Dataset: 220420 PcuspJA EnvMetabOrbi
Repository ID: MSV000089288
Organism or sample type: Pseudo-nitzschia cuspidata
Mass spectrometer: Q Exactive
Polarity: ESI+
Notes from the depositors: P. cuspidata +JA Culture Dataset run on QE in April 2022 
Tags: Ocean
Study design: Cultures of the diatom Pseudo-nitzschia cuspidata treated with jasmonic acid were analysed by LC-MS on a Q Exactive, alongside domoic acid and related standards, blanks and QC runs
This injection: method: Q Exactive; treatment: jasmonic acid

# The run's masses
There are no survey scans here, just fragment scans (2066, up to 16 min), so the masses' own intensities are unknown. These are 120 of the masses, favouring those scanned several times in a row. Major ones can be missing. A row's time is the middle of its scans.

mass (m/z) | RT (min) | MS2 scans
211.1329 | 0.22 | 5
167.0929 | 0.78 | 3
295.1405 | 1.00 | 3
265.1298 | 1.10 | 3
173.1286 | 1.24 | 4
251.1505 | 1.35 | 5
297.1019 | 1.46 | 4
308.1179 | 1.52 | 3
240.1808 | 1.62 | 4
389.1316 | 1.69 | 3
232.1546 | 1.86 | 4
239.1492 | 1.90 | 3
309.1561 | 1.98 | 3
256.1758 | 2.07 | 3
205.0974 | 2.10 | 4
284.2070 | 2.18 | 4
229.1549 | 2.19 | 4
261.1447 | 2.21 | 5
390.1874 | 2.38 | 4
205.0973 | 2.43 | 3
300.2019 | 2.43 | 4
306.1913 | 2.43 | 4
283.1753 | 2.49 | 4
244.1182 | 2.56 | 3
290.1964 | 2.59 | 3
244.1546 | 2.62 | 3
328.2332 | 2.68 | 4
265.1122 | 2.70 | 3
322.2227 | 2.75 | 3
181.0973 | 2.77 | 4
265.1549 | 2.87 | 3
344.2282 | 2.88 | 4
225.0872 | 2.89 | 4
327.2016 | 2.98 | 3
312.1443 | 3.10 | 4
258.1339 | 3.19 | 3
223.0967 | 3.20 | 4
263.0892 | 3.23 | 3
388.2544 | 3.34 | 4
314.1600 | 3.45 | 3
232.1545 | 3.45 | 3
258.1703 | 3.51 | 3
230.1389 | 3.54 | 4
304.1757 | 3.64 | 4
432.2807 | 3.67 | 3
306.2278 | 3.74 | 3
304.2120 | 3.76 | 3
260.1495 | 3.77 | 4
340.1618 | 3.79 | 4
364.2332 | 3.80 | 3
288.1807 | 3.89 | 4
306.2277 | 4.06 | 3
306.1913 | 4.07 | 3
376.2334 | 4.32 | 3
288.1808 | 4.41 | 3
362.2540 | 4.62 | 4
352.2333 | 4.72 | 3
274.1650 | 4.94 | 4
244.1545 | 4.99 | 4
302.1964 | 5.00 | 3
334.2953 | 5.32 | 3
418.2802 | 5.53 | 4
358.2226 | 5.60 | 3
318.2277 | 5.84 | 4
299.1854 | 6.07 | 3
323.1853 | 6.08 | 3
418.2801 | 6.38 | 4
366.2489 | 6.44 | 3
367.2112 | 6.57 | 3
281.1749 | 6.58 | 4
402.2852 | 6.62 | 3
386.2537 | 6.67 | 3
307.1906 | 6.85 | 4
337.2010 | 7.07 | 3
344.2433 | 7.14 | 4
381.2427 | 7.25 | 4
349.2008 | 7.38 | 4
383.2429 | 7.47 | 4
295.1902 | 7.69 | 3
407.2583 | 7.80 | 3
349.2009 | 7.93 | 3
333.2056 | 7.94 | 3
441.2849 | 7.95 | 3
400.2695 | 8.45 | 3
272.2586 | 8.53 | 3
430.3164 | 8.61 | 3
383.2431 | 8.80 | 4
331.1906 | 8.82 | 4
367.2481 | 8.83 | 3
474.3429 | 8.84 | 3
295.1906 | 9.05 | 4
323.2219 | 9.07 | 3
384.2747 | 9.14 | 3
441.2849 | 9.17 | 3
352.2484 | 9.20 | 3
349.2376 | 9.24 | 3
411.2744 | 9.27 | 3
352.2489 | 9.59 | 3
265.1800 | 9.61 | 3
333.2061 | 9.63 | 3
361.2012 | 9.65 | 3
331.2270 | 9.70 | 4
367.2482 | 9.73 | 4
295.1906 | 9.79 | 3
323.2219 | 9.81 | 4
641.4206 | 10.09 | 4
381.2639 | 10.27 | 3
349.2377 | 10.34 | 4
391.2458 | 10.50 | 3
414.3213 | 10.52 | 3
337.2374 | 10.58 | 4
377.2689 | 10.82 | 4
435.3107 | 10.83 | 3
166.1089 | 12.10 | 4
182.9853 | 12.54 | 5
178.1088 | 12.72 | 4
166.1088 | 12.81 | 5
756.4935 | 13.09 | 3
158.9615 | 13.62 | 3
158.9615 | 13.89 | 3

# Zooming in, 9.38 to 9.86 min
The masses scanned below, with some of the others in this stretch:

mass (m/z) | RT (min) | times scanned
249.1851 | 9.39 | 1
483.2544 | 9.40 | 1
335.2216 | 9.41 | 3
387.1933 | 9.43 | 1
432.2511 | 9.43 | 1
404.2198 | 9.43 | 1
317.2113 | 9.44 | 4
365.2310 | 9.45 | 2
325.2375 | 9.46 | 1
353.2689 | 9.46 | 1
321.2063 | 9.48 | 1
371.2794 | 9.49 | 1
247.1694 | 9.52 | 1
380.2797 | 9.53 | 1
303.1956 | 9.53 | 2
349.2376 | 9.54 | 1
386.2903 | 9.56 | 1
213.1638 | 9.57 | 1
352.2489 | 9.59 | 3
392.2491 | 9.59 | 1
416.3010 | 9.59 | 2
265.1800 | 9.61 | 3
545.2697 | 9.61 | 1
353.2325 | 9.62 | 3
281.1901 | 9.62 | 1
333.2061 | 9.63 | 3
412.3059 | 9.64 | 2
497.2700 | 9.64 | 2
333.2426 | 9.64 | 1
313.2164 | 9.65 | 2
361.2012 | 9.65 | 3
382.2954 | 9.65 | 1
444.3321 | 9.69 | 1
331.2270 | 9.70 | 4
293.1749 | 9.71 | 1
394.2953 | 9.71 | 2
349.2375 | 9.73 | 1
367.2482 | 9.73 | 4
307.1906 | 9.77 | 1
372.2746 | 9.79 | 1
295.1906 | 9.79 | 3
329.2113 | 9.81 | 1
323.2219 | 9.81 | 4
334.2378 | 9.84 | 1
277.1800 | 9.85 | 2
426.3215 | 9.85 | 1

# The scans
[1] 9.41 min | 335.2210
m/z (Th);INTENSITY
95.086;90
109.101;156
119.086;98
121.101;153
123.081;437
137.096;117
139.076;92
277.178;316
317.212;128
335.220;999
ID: Mass differences fit H2O to 317.212. Fragments with one fitting formula: 139.076 C8H11O2+, 119.086 C9H11+, 109.101 C8H13+, 95.086 C7H11+.

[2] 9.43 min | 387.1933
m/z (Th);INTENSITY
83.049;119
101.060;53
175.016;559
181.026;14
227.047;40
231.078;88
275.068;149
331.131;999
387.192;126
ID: Composition C21H32KO4+; not identified further. Another ion of the same compound would help confirm this.
Peak formulas, by exact mass:
  387.192 = C21H32KO4+ precursor
  331.131 = C17H24KO4+ loss of C4H8
  275.068 = C13H16KO4+
  231.078 = C12H16KO2+
  227.047 = C12H12KO2+
  175.016 = C8H8KO2+
  101.060 = C5H9O2+
  83.049 = C5H7O+

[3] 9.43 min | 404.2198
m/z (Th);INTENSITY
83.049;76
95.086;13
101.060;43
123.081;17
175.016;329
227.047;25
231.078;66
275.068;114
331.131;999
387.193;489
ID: Likely metal adduct ion.

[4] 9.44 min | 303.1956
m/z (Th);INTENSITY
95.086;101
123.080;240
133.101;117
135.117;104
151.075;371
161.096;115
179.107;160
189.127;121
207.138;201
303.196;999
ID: Composition C19H27O3+; not identified further.
Peak formulas, by exact mass:
  303.196 = C19H27O3+ precursor
  207.138 = C13H19O2+ loss of C6H8O
  189.127 = C13H17O+
  179.107 = C11H15O2+
  161.096 = C11H13O+
  151.075 = C9H11O2+
  135.117 = C10H15+
  95.086 = C7H11+

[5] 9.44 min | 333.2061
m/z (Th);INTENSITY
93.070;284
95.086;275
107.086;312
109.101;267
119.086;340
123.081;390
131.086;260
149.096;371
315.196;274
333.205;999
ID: Composition C20H29O4+; not identified further.
Peak formulas, by exact mass:
  333.205 = C20H29O4+ precursor
  315.196 = C20H27O3+ loss of H2O
  149.096 = C10H13O+
  131.086 = C10H11+
  119.086 = C9H11+
  109.101 = C8H13+
  107.086 = C8H11+
  95.086 = C7H11+
  93.070 = C7H9+

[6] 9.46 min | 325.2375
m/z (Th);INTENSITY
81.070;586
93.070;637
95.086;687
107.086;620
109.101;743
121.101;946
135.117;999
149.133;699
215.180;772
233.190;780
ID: Likely the lipid MG 16:3 (C19H32O4, [M+H]+).
Peak formulas, by exact mass:
  233.190 = C16H25O+ loss of C3H8O3
  215.180 = C16H23+
  149.133 = C11H17+
  135.117 = C10H15+
  109.101 = C8H13+
  107.086 = C8H11+
  95.086 = C7H11+
  93.070 = C7H9+
  81.070 = C6H9+

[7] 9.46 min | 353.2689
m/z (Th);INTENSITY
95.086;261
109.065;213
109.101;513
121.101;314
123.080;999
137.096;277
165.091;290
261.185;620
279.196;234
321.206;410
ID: Ion C21H37O4+, likely [M+H]+ of C21H36O4; structure open.
Peak formulas, by exact mass:
  279.196 = C17H27O3+ loss of C4H10O
  165.091 = C10H13O2+
  109.101 = C8H13+
  109.065 = C7H9O+
  95.086 = C7H11+

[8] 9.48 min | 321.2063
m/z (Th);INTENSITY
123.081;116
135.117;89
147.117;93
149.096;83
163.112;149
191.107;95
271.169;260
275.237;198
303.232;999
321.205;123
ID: Composition C19H29O4+; not identified further. Another ion of the same compound would help confirm this. Much of the strong signal is not assigned to this ion.

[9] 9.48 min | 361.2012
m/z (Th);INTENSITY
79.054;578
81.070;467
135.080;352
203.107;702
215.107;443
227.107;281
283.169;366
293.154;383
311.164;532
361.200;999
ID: Composition C21H29O5+; not identified further.
Peak formulas, by exact mass:
  361.200 = C21H29O5+ precursor
  311.164 = C20H23O3+
  293.154 = C20H21O2+
  283.169 = C19H23O2+ loss of C2H6O3
  227.107 = C15H15O2+
  215.107 = C14H15O2+
  203.107 = C13H15O2+
  135.080 = C9H11O+
  81.070 = C6H9+
  79.054 = C6H7+

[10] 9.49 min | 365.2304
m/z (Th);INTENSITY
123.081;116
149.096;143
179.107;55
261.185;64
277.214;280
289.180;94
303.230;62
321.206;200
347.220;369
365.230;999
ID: Tentative composition C19H34NaO5+.
Chance of each structure for C19H34O5 [M+Na]+:
  CCC1OC(=O)CC(O)C(C)C(O)C(C)CCC(=O)C(C)CC1C 0.17
  CC1CCCC(O)CCCOC(=O)CC(O)C(C)(C)C(=O)C(C)C1 0.08
  CC1CCCOC(=O)CC(O)C(C)C(=O)C(C)C(O)C(C)CCC1 0.03
  other 0.72
Peak formulas, by exact mass:
  365.230 = C19H34NaO5+ precursor
  347.220 = C19H32NaO4+ loss of H2O
  303.230 = C18H32NaO2+ loss of CH2O3
  277.214 = C16H30NaO2+ loss of C3H4O3
  261.185 = C17H25O2+
  179.107 = C11H15O2+
  149.096 = C10H13O+

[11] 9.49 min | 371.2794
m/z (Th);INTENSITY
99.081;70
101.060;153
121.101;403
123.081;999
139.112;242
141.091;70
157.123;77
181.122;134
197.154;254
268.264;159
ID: Tentative composition C21H39O5+.
Peak formulas, by exact mass:
  197.154 = C12H21O2+
  181.122 = C11H17O2+
  157.123 = C9H17O2+
  141.091 = C8H13O2+
  139.112 = C9H15O+
  101.060 = C5H9O2+
  99.081 = C6H11O+

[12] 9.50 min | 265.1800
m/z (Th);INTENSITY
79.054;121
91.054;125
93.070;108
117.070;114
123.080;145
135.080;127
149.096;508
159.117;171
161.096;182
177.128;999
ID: Composition C16H25O3+; not identified further. This scan alone may not settle the call.
Peak formulas, by exact mass:
  177.128 = C12H17O+ loss of C4H8O2
  161.096 = C11H13O+
  149.096 = C10H13O+
  135.080 = C9H11O+
  117.070 = C9H9+
  93.070 = C7H9+
  91.054 = C7H7+
  79.054 = C6H7+

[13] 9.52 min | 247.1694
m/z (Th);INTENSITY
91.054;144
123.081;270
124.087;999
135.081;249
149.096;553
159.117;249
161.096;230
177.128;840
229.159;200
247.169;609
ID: Composition C16H23O2+; not identified further.
Peak formulas, by exact mass:
  247.169 = C16H23O2+ precursor
  229.159 = C16H21O+ loss of H2O
  177.128 = C12H17O+ loss of C4H6O
  161.096 = C11H13O+ loss of C5H10O
  149.096 = C10H13O+ loss of C6H10O
  135.081 = C9H11O+
  91.054 = C7H7+

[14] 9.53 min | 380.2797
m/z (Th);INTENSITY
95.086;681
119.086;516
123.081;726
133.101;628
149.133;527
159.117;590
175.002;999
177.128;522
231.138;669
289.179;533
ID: Ion C22H38NO4+, likely [M+NH4]+ of C22H34O4; structure open.
Peak formulas, by exact mass:
  177.128 = C12H17O+
  149.133 = C11H17+
  119.086 = C9H11+
  95.086 = C7H11+

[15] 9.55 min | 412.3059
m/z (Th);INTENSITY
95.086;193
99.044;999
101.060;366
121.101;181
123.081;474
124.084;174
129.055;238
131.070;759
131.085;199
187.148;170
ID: Ion C23H42NO5+, likely [M+NH4]+ of C23H38O5; structure open.
Peak formulas, by exact mass:
  187.148 = C14H19+
  131.085 = C10H11+
  131.070 = C6H11O3+
  129.055 = C6H9O3+
  101.060 = C5H9O2+
  99.044 = C5H7O2+
  95.086 = C7H11+

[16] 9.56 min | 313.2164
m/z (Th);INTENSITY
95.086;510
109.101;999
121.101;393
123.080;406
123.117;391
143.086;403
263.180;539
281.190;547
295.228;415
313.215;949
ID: Composition C21H29O2+; not identified further.
Peak formulas, by exact mass:
  313.215 = C21H29O2+ precursor
  281.190 = C20H25O+ loss of CH4O
  263.180 = C20H23+
  143.086 = C11H11+
  123.117 = C9H15+
  109.101 = C8H13+
  95.086 = C7H11+

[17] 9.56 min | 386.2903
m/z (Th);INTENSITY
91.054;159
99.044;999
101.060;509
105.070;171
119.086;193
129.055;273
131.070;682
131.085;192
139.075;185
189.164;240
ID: Ion C21H40NO5+, likely [M+NH4]+ of C21H36O5; structure open.
Peak formulas, by exact mass:
  189.164 = C14H21+
  139.075 = C8H11O2+
  131.085 = C10H11+
  131.070 = C6H11O3+
  129.055 = C6H9O3+
  119.086 = C9H11+
  105.070 = C8H9+
  101.060 = C5H9O2+
  99.044 = C5H7O2+
  91.054 = C7H7+

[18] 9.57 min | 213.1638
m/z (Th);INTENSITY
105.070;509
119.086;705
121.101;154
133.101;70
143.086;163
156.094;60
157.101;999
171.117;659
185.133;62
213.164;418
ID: Composition C16H21+; not identified further.
Peak formulas, by exact mass:
  213.164 = C16H21+ precursor
  185.133 = C14H17+ loss of C2H4
  171.117 = C13H15+ loss of C3H6
  157.101 = C12H13+ loss of C4H8
  143.086 = C11H11+ loss of C5H10
  119.086 = C9H11+ loss of C7H10
  105.070 = C8H9+

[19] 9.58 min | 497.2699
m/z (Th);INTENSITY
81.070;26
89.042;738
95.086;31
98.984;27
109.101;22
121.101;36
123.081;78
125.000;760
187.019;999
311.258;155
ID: Ranked ion formulas (unconfirmed): C28H42NaO4S+, score 0.09.

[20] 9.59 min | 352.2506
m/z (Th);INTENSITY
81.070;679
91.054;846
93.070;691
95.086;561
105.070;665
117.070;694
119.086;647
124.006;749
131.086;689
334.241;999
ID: Fragments with one fitting formula: 131.086 C10H11+, 119.086 C9H11+, 117.070 C9H9+, 105.070 C8H9+, 95.086 C7H11+, 93.070 C7H9+, 91.054 C7H7+, 81.070 C6H9+. Possible markers: 91.054 (benzyl or tropylium).

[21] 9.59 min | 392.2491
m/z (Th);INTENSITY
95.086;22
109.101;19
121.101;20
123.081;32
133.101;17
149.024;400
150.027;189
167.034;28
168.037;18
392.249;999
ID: Fragments with one fitting formula: 95.086 C7H11+.

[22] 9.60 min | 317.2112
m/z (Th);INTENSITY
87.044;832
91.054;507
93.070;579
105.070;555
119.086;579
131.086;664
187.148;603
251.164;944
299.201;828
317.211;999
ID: Composition C20H29O3+; not identified further.
Peak formulas, by exact mass:
  317.211 = C20H29O3+ precursor
  299.201 = C20H27O2+ loss of H2O
  251.164 = C15H23O3+ loss of C5H6
  187.148 = C14H19+
  131.086 = C10H11+
  119.086 = C9H11+
  105.070 = C8H9+
  93.070 = C7H9+
  91.054 = C7H7+
  87.044 = C4H7O2+

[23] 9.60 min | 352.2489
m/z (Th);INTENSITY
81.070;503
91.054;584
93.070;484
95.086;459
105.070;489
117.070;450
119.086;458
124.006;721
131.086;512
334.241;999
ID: Tentative composition C20H34NO4+. Another ion of the same compound would help confirm this.
Peak formulas, by exact mass:
  131.086 = C10H11+
  119.086 = C9H11+
  117.070 = C9H9+
  105.070 = C8H9+
  95.086 = C7H11+
  93.070 = C7H9+
  91.054 = C7H7+
  81.070 = C6H9+

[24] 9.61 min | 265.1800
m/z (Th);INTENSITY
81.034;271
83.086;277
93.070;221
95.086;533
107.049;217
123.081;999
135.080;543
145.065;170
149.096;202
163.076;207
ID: Composition C16H25O3+; not identified further.
Peak formulas, by exact mass:
  163.076 = C10H11O2+
  149.096 = C10H13O+
  145.065 = C10H9O+
  135.080 = C9H11O+
  107.049 = C7H7O+
  95.086 = C7H11+
  93.070 = C7H9+
  83.086 = C6H11+
  81.034 = C5H5O+

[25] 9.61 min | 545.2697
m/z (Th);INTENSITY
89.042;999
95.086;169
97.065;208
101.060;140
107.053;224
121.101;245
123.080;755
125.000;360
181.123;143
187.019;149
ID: Fragments with one fitting formula: 101.060 C5H9O2+, 97.065 C6H9O+, 95.086 C7H11+. Ranked ion formulas (unconfirmed): C27H46O7PS+, score 0.10.

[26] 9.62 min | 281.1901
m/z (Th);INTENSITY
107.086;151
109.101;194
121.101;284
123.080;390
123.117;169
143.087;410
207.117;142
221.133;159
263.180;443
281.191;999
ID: Composition C20H25O+; not identified further.
Peak formulas, by exact mass:
  281.191 = C20H25O+ precursor
  263.180 = C20H23+ loss of H2O
  221.133 = C17H17+ loss of C3H8O
  207.117 = C16H15+ loss of C4H10O
  123.117 = C9H15+
  109.101 = C8H13+
  107.086 = C8H11+

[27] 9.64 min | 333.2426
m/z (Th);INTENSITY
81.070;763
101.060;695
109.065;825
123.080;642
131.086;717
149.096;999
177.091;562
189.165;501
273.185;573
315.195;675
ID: Comes out with scan 17, and the two masses fit one molecule, C21H36O5, as [M+NH4]+ there and [M+H-2H2O]+ here. So this ion is probably C21H33O3+.
Peak formulas, by exact mass:
  273.185 = C18H25O2+ loss of C3H8O
  177.091 = C11H13O2+
  149.096 = C10H13O+
  131.086 = C10H11+
  109.065 = C7H9O+
  101.060 = C5H9O2+
  81.070 = C6H9+

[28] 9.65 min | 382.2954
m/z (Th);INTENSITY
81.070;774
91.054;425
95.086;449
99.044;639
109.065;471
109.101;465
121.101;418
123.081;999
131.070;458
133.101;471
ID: Composition C22H40NO4+; not identified further.
Peak formulas, by exact mass:
  131.070 = C6H11O3+
  109.101 = C8H13+
  109.065 = C7H9O+
  99.044 = C5H7O2+
  95.086 = C7H11+
  91.054 = C7H7+
  81.070 = C6H9+

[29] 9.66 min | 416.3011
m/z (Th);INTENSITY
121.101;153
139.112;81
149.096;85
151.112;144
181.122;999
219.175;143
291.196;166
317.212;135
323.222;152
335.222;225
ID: Ion C22H42NO6+, likely [M+NH4]+ of C22H38O6; structure open. This scan alone may not settle the call.
Peak formulas, by exact mass:
  335.222 = C20H31O4+
  323.222 = C19H31O4+
  317.212 = C20H29O3+
  219.175 = C15H23O+
  181.122 = C11H17O2+
  151.112 = C10H15O+
  149.096 = C10H13O+
  139.112 = C9H15O+

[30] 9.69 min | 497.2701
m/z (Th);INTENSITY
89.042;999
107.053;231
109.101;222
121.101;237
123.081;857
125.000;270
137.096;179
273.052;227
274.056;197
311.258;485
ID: Fragments with one fitting formula: 109.101 C8H13+.

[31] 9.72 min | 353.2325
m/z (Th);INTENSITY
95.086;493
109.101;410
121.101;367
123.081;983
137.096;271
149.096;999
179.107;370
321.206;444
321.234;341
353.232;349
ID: Composition C20H33O5+; not identified further.
Peak formulas, by exact mass:
  353.232 = C20H33O5+ precursor
  321.206 = C19H29O4+ loss of CH4O
  179.107 = C11H15O2+
  149.096 = C10H13O+
  109.101 = C8H13+
  95.086 = C7H11+

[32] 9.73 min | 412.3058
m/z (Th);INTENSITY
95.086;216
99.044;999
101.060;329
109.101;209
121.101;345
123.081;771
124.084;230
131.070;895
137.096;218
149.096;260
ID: Ion C23H42NO5+, likely [M+NH4]+ of C23H38O5; structure open.
Peak formulas, by exact mass:
  149.096 = C10H13O+
  131.070 = C6H11O3+
  109.101 = C8H13+
  101.060 = C5H9O2+
  99.044 = C5H7O2+
  95.086 = C7H11+

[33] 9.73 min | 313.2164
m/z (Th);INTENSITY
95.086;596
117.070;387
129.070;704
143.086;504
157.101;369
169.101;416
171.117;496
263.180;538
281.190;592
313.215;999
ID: Composition C21H29O2+; not identified further.
Peak formulas, by exact mass:
  313.215 = C21H29O2+ precursor
  281.190 = C20H25O+ loss of CH4O
  263.180 = C20H23+
  171.117 = C13H15+
  169.101 = C13H13+
  157.101 = C12H13+
  143.086 = C11H11+
  129.070 = C10H9+
  117.070 = C9H9+
  95.086 = C7H11+

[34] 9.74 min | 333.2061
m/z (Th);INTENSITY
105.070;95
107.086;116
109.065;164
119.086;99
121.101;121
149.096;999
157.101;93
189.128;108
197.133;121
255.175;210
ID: Composition C20H29O4+; not identified further.
Peak formulas, by exact mass:
  255.175 = C18H23O+ loss of C2H6O3
  197.133 = C15H17+
  189.128 = C13H17O+
  157.101 = C12H13+
  149.096 = C10H13O+
  119.086 = C9H11+
  109.065 = C7H9O+
  107.086 = C8H11+
  105.070 = C8H9+

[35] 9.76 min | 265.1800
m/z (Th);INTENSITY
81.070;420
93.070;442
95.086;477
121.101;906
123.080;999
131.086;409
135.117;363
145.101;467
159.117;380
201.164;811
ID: Composition C16H25O3+; not identified further.
Peak formulas, by exact mass:
  201.164 = C15H21+ loss of CH2O2 + H2O
  145.101 = C11H13+
  135.117 = C10H15+
  131.086 = C10H11+
  95.086 = C7H11+
  93.070 = C7H9+
  81.070 = C6H9+

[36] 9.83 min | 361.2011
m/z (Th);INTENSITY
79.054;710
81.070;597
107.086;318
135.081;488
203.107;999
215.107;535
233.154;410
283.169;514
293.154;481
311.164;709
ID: Composition C21H29O5+; not identified further.
Peak formulas, by exact mass:
  311.164 = C20H23O3+
  293.154 = C20H21O2+
  283.169 = C19H23O2+ loss of C2H6O3
  233.154 = C15H21O2+
  215.107 = C14H15O2+
  203.107 = C13H15O2+
  135.081 = C9H11O+
  107.086 = C8H11+
  81.070 = C6H9+
  79.054 = C6H7+

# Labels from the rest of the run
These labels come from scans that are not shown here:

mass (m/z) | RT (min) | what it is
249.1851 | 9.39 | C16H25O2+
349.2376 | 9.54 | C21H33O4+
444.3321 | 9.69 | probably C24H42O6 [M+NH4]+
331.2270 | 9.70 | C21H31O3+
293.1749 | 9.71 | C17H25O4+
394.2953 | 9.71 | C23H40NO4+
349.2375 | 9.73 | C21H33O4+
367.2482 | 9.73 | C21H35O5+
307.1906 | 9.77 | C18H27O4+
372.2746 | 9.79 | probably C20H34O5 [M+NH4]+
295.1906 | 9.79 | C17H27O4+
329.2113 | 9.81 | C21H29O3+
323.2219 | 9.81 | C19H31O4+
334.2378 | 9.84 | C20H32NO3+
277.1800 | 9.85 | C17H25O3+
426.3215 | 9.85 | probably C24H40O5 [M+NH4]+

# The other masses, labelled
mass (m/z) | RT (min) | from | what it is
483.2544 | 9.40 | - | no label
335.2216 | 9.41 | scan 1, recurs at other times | no label (perhaps background, or a peak's tail)
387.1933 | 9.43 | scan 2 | probably C21H32KO4+
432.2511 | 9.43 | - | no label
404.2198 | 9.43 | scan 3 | probably a metal adduct ion
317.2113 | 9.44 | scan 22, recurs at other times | C20H29O3+ (perhaps background, or a peak's tail)
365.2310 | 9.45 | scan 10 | tentatively C19H34NaO5+
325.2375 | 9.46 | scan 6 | likely MG 16:3, C19H32O4 [M+H]+
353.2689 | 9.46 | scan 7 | probably C21H36O4 [M+H]+
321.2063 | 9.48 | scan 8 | probably C19H29O4+ (the spectrum may be mixed)
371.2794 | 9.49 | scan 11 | tentatively C21H39O5+
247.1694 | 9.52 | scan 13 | C16H23O2+
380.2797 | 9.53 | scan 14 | probably C22H34O4 [M+NH4]+
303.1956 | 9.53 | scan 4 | C19H27O3+
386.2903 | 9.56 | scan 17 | probably C21H36O5 [M+NH4]+
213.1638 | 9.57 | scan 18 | C16H21+
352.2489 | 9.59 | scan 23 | tentatively C20H34NO4+
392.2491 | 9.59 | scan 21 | no label
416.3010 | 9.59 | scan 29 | probably C22H38O6 [M+NH4]+
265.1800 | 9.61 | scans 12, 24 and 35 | probably C16H25O3+
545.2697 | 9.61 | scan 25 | no label
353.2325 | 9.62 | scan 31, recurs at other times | C20H33O5+ (perhaps background, or a peak's tail)
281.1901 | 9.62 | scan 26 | C20H25O+
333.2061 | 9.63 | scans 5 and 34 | C20H29O4+
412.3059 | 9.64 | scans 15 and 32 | probably C23H38O5 [M+NH4]+
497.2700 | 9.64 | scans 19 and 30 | no label
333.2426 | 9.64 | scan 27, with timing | probably [M+H-2H2O]+ of the molecule that gives 386.2903 (C21H36O5)
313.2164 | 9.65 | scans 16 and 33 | C21H29O2+
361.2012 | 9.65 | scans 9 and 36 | C21H29O5+
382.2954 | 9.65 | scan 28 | C22H40NO4+

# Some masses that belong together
- At 9.56 min, 2 masses probably come from one molecule, C21H36O5: 386.2903 [M+NH4]+ and 333.2426 [M+H-2H2O]+.